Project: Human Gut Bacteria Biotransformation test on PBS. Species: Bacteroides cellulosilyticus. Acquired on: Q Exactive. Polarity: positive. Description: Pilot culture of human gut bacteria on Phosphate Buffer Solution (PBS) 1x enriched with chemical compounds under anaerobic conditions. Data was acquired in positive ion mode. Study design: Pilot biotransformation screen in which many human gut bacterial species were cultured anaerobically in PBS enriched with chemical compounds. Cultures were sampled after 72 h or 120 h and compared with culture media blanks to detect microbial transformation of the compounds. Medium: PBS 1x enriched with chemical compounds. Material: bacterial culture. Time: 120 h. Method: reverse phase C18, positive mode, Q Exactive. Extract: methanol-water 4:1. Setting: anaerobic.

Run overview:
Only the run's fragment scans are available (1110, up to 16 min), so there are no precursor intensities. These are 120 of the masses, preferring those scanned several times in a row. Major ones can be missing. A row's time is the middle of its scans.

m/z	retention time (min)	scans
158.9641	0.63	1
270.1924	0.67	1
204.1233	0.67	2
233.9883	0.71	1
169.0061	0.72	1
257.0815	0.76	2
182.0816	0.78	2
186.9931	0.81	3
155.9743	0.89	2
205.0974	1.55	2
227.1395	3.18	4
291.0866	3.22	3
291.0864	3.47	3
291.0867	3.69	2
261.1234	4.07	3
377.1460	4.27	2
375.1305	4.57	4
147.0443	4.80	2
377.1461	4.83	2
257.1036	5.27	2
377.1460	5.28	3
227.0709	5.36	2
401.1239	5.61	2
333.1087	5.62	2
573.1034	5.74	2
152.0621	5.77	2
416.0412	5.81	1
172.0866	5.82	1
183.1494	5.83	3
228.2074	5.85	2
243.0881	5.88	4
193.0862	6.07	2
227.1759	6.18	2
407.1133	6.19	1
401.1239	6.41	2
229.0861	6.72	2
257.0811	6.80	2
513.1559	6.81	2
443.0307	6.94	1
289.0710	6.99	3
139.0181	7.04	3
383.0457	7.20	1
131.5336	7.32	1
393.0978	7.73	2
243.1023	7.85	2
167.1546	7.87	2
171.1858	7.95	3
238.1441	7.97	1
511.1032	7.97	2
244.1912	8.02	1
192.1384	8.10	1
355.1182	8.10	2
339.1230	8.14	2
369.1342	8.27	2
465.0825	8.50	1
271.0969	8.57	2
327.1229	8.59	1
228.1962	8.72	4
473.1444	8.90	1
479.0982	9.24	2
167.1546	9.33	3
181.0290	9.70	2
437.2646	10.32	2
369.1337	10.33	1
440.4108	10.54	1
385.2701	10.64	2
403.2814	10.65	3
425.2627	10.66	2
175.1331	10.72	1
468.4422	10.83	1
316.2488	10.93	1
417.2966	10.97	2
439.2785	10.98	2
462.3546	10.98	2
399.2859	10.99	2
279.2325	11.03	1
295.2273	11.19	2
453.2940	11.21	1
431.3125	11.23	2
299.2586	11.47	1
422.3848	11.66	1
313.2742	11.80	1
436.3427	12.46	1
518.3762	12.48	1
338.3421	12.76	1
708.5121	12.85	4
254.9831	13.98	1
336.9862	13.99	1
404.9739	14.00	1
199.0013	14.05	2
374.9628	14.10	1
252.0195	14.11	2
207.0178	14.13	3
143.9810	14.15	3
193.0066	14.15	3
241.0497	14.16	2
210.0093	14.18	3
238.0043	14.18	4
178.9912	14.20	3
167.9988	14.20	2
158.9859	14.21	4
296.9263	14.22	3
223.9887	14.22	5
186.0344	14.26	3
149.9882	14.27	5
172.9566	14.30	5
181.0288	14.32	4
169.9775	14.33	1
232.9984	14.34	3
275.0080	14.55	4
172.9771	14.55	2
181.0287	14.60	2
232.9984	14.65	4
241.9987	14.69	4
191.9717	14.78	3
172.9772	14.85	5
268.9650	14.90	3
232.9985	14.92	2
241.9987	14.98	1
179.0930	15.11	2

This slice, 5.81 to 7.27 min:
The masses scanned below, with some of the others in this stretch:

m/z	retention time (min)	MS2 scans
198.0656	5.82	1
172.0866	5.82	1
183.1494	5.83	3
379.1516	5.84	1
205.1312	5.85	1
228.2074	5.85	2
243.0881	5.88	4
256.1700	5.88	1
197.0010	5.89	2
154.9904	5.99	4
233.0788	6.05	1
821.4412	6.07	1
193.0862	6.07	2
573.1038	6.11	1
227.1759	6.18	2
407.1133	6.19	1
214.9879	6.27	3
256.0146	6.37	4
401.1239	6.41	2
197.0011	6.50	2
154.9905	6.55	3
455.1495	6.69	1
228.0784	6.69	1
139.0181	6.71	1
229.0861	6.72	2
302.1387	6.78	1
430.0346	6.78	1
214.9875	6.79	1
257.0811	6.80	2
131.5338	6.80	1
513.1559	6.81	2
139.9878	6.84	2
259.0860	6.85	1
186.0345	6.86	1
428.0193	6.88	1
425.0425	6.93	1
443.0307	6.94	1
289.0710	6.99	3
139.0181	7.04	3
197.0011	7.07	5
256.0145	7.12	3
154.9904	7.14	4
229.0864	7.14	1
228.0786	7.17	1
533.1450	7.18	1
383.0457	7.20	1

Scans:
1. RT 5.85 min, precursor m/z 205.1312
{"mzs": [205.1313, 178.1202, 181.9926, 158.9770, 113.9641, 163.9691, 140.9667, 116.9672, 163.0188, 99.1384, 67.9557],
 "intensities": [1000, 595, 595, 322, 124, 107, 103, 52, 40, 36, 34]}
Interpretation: Best ion formula, uncertain: C10H18N2NaO+.

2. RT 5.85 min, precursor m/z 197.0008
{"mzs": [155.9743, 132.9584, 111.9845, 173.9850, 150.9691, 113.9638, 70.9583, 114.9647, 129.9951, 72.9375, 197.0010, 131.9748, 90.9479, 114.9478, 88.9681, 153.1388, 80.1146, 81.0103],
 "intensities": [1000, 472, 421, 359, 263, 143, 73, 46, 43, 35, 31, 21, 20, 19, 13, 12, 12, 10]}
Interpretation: Reads as inorganic or metal-containing ion. Confidence 0.80.

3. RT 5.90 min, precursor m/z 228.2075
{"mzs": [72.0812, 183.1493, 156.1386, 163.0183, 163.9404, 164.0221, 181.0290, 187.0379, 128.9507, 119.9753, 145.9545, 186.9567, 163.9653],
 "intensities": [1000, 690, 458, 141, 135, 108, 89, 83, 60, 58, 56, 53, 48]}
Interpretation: Best ion formula, uncertain: C12H26N3O+. The call may need more than this one scan. Confidence 0.71.
Annotated peaks:
  183.1493: C10H19N2O+
  156.1386: C9H18NO+
  72.0812: C4H10N+

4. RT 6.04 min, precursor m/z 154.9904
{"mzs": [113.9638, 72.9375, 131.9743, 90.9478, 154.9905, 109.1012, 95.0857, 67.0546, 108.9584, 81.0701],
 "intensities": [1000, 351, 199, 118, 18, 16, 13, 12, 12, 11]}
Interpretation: Reads as inorganic or metal-containing ion. Confidence 0.80.

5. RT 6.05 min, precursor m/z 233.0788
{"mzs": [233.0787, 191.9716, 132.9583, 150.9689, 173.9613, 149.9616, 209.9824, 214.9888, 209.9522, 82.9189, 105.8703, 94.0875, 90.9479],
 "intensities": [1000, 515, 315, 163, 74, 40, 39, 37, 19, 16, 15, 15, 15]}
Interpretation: Reads as inorganic or metal-containing ion. Confidence 0.80.

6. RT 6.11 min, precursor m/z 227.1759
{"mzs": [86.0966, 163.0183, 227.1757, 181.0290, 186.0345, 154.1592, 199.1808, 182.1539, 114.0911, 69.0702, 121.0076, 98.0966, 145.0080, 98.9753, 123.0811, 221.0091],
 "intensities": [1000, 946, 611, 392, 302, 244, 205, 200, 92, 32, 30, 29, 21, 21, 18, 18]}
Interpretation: Tentatively Cyclo(L-leucyl-leucyl), CC(C)CC1NC(=O)C(CC(C)C)NC1=O or a related isomer (C12H22N2O2, [M+H]+). Confidence 0.55.
Annotated peaks:
  227.1757: C12H23N2O2+ (precursor)
  199.1808: C11H23N2O+
  182.1539: C11H20NO+
  154.1592: C10H20N+
  114.0911: C6H12NO+
  86.0966: C5H12N+

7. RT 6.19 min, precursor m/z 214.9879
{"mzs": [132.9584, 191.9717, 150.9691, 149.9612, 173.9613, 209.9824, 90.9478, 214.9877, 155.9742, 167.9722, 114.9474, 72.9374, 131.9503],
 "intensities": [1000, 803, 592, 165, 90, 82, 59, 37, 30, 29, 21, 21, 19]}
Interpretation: Reads as inorganic or metal-containing ion. Confidence 0.80.

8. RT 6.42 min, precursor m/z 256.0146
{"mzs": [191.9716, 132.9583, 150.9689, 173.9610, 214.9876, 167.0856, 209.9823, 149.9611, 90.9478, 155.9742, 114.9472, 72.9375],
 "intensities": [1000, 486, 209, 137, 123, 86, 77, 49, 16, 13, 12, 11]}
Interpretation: Reads as inorganic or metal-containing ion. Confidence 0.80.

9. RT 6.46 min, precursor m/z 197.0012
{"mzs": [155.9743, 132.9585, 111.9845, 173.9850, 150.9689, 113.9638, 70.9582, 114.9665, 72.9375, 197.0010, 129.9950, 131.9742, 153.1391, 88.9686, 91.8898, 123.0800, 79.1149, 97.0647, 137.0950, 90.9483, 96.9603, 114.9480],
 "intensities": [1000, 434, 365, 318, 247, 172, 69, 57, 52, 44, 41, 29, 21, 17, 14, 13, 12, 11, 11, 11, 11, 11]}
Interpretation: Reads as inorganic or metal-containing ion. Confidence 0.80.

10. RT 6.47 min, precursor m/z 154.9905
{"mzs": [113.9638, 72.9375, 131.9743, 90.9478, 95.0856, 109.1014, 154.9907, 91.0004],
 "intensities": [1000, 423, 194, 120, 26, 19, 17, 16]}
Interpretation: Reads as inorganic or metal-containing ion. Confidence 0.80.

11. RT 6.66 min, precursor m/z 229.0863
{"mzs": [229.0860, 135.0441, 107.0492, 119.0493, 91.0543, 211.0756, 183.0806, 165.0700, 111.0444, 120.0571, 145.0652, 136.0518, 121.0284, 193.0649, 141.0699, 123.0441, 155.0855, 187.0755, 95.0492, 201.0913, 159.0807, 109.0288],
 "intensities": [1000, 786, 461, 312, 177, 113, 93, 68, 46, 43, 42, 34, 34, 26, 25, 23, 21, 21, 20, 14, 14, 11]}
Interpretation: Likely O=C1C=C(C=Cc2ccc(O)cc2)C=C(O)C1 (C14H12O3, [M+H]+). Confidence 0.75. Likely class: Stilbenes.
Chance of each structure for C14H12O3 [M+H]+:
  O=C1C=C(C=Cc2ccc(O)cc2)C=C(O)C1 0.75
  none of these 0.25
Annotated peaks:
  229.0860: C14H13O3+ (precursor)
  211.0756: C14H11O2+
  183.0806: C13H11O+
  165.0700: C13H9+
  145.0652: C10H9O+
  135.0441: C8H7O2+ from *C=CC1=CC(=O)CC(O)=C1
  121.0284: C7H5O2+
  119.0493: C8H7O+ from *C=Cc1ccc(O)cc1
  111.0444: C6H7O2+ from *C1=CC(=O)CC(O)=C1
  107.0492: C7H7O+
  91.0543: C7H7+ benzyl/tropylium

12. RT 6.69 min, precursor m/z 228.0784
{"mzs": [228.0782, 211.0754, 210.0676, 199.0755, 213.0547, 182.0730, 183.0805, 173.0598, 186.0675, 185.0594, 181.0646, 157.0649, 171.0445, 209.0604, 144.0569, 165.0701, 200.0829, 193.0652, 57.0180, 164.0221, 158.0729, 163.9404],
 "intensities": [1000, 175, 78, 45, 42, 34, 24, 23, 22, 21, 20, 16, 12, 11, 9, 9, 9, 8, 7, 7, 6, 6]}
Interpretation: Probably not a sample metabolite as such: calcium adduct ion, CaC8H16N2O3+. Confidence 0.89.

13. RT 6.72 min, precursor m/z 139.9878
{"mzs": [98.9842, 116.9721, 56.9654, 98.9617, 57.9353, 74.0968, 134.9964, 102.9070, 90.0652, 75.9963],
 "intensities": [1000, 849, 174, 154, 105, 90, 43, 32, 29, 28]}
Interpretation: Reads as inorganic or metal-containing ion. Confidence 0.80.

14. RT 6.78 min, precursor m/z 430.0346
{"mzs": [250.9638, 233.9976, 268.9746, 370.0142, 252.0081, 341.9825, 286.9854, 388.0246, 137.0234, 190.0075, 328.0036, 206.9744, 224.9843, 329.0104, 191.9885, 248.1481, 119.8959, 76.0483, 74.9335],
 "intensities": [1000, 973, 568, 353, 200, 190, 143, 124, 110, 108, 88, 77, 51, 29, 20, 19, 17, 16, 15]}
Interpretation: Mass differences fit C2H2O to 388.0246, C2H4O2 to 370.0142.

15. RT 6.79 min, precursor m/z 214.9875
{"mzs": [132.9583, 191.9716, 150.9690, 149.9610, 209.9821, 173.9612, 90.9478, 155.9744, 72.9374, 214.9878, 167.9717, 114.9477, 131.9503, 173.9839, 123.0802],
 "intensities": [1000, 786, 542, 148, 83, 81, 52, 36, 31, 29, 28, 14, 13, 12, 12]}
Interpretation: Reads as inorganic or metal-containing ion. Confidence 0.80.

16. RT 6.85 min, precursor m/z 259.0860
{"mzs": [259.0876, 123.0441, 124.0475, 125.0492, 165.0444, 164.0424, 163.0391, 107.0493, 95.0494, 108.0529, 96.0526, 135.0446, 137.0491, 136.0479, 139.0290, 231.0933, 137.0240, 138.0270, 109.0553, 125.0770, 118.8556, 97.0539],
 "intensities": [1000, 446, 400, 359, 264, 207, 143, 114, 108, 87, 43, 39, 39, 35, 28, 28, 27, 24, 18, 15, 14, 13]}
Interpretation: No confident match or formula.

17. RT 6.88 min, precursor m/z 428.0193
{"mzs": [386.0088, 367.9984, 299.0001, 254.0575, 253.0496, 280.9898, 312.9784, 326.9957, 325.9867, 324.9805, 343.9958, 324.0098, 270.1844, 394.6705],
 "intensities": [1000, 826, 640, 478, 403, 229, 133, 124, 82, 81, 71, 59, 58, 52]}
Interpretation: Mass differences fit C2H2O to 386.0088, C2H4O2 to 367.9984. Candidate ion formulas, none certain: C18H10N3O8S+ 0.30.

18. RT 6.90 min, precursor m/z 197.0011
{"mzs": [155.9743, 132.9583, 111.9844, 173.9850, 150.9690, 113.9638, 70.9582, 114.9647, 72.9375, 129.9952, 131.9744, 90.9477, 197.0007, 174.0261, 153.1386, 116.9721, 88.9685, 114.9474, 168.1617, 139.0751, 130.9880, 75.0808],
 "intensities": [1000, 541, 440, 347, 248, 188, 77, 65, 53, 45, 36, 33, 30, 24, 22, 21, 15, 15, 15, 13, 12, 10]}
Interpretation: Reads as inorganic or metal-containing ion. Confidence 0.80.

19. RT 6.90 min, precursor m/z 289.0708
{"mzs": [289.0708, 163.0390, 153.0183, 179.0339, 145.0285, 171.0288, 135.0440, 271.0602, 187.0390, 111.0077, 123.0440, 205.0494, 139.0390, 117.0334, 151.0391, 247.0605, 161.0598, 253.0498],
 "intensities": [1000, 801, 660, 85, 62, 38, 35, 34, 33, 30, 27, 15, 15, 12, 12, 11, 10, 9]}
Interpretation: [M+H]+ of C15H12O6; probably Eriodictyol, O=C1CC(c2ccc(O)c(O)c2)Oc2cc(O)cc(O)c21 or a near isomer. Confidence 0.89. Likely class: Linear 1,3-diarylpropanoids.
Chance of each structure for C15H12O6 [M+H]+:
  Eriodictyol, O=C1CC(c2ccc(O)c(O)c2)Oc2cc(O)cc(O)c21 0.47
  2',3,4,4',6'-pentahydroxychalcone, O=C(C=Cc1ccc(O)c(O)c1)c1c(O)cc(O)cc1O 0.22
  none of these 0.31
Annotated peaks:
  289.0708: C15H13O6+ (precursor)
  271.0602: C15H11O5+
  187.0390: C11H7O3+
  179.0339: C9H7O4+
  171.0288: C7H7O5+
  163.0390: C9H7O3+
  153.0183: C7H5O4+
  145.0285: C9H5O2+
  135.0440: C8H7O2+

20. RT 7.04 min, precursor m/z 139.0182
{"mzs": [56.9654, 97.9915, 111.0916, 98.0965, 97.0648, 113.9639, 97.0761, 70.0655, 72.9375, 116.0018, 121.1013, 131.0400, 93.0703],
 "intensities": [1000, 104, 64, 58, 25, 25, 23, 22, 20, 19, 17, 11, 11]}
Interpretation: Probably not a sample metabolite as such: calcium adduct ion, CaC4H7N2O+. A better scan would help confirm this. Confidence 0.91.

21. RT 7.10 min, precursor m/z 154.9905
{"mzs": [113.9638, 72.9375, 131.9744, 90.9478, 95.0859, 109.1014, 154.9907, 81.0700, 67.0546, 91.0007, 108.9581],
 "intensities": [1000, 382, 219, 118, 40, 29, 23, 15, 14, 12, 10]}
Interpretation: Reads as inorganic or metal-containing ion. Confidence 0.80.

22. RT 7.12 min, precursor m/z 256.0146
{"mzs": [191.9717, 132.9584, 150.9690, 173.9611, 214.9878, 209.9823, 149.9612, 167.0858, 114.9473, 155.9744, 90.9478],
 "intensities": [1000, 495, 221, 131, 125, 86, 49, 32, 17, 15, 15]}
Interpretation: Reads as inorganic or metal-containing ion. Confidence 0.80.

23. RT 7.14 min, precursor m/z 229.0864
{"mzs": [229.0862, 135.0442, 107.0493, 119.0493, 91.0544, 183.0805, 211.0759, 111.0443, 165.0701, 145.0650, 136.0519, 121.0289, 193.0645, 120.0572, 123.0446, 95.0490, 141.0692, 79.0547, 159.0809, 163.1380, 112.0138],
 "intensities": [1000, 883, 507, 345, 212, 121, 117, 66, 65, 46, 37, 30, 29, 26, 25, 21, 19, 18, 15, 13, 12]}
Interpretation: Likely O=C1C=C(C=Cc2ccc(O)cc2)C=C(O)C1 (C14H12O3, [M+H]+). Confidence 0.75. Likely class: Stilbenes.
Chance of each structure for C14H12O3 [M+H]+:
  O=C1C=C(C=Cc2ccc(O)cc2)C=C(O)C1 0.75
  none of these 0.25
Annotated peaks:
  229.0862: C14H13O3+ (precursor)
  211.0759: C14H11O2+
  183.0805: C13H11O+
  165.0701: C13H9+
  145.0650: C10H9O+
  135.0442: C8H7O2+ from *C=CC1=CC(=O)CC(O)=C1
  119.0493: C8H7O+ from *C=Cc1ccc(O)cc1
  111.0443: C6H7O2+ from *C1=CC(=O)CC(O)=C1
  107.0493: C7H7O+
  91.0544: C7H7+ benzyl/tropylium

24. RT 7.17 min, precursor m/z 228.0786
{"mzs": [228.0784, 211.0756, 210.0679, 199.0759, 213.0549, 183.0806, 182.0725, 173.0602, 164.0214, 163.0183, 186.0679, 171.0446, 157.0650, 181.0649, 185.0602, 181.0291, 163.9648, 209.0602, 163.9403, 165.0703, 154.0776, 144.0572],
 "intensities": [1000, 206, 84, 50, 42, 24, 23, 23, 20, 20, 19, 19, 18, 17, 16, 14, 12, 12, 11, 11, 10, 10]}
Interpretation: Probably not a sample metabolite as such: calcium adduct ion, CaC8H16N2O3+. Confidence 0.89.

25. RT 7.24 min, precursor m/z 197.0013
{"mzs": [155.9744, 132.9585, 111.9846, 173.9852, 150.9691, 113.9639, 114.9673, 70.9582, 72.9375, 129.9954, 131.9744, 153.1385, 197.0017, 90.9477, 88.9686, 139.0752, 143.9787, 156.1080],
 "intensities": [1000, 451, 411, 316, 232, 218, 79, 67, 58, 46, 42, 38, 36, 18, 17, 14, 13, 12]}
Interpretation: Reads as inorganic or metal-containing ion. Confidence 0.80.

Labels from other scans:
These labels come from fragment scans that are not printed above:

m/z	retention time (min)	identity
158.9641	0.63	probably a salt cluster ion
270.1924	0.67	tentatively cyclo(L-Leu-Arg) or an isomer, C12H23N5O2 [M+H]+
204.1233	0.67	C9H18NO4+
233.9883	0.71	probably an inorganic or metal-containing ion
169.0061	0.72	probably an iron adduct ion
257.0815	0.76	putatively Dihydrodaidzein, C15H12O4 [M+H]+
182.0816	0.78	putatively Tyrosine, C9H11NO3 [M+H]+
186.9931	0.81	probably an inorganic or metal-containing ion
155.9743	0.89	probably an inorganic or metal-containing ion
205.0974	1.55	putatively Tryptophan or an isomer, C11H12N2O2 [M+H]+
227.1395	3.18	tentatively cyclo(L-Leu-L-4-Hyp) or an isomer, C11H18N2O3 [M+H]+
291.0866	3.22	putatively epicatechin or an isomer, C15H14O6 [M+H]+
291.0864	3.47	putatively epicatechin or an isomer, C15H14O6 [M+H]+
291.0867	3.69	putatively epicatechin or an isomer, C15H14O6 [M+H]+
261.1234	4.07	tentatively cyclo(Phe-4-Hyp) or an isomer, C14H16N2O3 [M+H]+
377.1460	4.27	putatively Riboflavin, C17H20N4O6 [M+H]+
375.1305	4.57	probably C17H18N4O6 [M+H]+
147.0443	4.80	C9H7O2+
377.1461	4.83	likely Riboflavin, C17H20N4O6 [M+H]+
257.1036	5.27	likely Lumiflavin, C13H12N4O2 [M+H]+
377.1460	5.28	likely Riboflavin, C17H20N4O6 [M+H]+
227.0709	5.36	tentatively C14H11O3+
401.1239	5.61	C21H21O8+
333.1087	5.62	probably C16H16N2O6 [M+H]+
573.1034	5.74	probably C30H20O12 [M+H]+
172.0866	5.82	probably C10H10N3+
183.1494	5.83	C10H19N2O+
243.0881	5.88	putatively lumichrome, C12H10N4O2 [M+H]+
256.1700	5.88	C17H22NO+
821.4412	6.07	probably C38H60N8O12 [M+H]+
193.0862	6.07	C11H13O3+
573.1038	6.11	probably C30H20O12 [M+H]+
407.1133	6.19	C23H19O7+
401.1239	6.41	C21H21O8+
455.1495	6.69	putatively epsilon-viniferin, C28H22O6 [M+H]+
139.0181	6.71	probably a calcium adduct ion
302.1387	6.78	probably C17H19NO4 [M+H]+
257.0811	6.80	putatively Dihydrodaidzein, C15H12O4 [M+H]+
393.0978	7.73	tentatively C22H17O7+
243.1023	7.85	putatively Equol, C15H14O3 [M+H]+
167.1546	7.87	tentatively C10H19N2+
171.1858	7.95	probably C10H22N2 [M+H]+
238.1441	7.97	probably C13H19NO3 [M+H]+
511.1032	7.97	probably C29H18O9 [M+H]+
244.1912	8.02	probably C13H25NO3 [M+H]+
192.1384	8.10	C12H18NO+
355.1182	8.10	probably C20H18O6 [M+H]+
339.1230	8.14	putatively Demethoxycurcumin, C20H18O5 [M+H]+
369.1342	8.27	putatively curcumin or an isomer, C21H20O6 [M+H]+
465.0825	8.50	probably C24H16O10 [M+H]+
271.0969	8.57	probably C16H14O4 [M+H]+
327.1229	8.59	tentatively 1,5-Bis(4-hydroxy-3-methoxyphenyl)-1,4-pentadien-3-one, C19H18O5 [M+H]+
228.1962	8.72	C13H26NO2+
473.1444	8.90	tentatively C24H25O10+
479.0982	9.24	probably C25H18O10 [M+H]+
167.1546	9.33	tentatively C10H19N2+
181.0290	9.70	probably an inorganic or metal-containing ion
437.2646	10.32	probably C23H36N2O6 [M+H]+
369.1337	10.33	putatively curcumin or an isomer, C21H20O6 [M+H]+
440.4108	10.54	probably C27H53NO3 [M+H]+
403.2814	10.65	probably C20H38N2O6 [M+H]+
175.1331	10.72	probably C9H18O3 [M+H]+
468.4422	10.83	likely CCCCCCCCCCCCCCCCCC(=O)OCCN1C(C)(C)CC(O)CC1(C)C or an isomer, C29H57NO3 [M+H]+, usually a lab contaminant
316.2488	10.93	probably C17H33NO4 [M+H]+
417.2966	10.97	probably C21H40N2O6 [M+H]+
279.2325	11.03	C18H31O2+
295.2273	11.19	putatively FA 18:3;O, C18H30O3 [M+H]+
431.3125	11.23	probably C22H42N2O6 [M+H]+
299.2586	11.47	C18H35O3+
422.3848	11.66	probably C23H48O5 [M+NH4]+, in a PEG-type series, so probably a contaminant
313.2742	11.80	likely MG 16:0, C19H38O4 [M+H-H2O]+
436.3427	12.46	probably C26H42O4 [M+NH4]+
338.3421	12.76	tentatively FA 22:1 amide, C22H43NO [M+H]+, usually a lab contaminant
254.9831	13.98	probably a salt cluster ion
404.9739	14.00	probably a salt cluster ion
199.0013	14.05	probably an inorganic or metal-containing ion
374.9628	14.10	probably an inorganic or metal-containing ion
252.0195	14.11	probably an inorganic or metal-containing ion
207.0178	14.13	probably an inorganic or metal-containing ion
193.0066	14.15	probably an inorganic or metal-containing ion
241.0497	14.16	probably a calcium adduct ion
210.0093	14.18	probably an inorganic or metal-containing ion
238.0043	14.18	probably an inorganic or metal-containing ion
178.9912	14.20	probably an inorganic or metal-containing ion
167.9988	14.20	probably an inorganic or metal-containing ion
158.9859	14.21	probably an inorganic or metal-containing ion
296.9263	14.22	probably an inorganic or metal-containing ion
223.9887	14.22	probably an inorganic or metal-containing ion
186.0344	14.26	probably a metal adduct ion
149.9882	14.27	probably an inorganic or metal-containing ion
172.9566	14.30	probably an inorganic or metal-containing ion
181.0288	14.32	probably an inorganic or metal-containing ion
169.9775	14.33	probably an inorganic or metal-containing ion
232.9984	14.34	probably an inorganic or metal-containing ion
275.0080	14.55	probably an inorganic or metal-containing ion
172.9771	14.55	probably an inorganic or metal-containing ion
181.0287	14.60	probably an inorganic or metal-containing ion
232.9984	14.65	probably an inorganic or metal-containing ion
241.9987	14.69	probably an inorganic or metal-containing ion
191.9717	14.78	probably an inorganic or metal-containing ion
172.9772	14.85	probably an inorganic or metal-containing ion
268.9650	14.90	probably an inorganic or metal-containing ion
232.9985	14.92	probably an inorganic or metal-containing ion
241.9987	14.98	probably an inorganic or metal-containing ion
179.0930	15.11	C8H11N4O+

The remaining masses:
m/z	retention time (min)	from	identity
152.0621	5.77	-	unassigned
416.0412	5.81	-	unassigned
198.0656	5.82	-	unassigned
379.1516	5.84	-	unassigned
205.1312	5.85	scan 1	tentatively C10H18N2NaO+
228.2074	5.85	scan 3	tentatively C12H26N3O+
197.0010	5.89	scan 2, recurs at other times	probably an inorganic or metal-containing ion (perhaps background, or a peak's tail)
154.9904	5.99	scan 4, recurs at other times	probably an inorganic or metal-containing ion (perhaps background, or a peak's tail)
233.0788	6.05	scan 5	probably an inorganic or metal-containing ion
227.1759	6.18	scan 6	tentatively Cyclo(L-leucyl-leucyl) or an isomer, C12H22N2O2 [M+H]+
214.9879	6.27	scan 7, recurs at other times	probably an inorganic or metal-containing ion (perhaps background, or a peak's tail)
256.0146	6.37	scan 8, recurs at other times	probably an inorganic or metal-containing ion (perhaps background, or a peak's tail)
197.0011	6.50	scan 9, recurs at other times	probably an inorganic or metal-containing ion (perhaps background, or a peak's tail)
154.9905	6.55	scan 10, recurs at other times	probably an inorganic or metal-containing ion (perhaps background, or a peak's tail)
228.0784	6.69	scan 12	probably a calcium adduct ion
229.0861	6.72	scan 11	likely O=C1C=C(C=Cc2ccc(O)cc2)C=C(O)C1, C14H12O3 [M+H]+
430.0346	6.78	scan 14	unassigned
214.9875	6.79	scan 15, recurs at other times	probably an inorganic or metal-containing ion (perhaps background, or a peak's tail)
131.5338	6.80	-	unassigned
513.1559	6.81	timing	probably [2M+H]+ of the molecule that gives 257.0811 (putatively Dihydrodaidzein)
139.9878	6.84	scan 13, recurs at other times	probably an inorganic or metal-containing ion (perhaps background, or a peak's tail)
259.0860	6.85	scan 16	unassigned
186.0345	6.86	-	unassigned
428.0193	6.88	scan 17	unassigned
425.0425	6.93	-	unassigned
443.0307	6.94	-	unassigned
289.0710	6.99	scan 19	likely Eriodictyol or an isomer, C15H12O6 [M+H]+
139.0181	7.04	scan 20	probably a calcium adduct ion
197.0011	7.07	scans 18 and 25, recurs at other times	probably an inorganic or metal-containing ion (perhaps background, or a peak's tail)
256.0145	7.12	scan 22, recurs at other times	probably an inorganic or metal-containing ion (perhaps background, or a peak's tail)
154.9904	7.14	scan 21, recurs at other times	probably an inorganic or metal-containing ion (perhaps background, or a peak's tail)
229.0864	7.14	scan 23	likely O=C1C=C(C=Cc2ccc(O)cc2)C=C(O)C1, C14H12O3 [M+H]+
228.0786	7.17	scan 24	probably a calcium adduct ion
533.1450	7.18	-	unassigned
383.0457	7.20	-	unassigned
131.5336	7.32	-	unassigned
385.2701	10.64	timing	probably [M+H-H2O]+ of the molecule that gives 403.2814 (C20H38N2O6)
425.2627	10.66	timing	probably [M+Na]+ of the molecule that gives 403.2814 (C20H38N2O6)
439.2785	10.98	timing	probably [M+Na]+ of the molecule that gives 417.2966 (C21H40N2O6)
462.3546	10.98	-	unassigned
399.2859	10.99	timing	probably [M+H-H2O]+ of the molecule that gives 417.2966 (C21H40N2O6)
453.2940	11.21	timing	probably [M+Na]+ of the molecule that gives 431.3125 (C22H42N2O6)
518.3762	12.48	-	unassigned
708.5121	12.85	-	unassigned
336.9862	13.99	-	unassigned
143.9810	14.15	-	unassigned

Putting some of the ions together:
- At 6.80 min, 2 masses probably come from one molecule, putatively Dihydrodaidzein (C15H12O4): 257.0811 [M+H]+ and 513.1559 [2M+H]+.
- At 10.65 min, 3 masses probably come from one molecule, C20H38N2O6: 403.2814 [M+H]+, 425.2627 [M+Na]+ and 385.2701 [M+H-H2O]+.
- At 10.97 min, 3 masses probably come from one molecule, C21H40N2O6: 417.2966 [M+H]+, 439.2785 [M+Na]+ and 399.2859 [M+H-H2O]+.
- At 11.23 min, 2 masses probably come from one molecule, C22H42N2O6: 431.3125 [M+H]+ and 453.2940 [M+Na]+.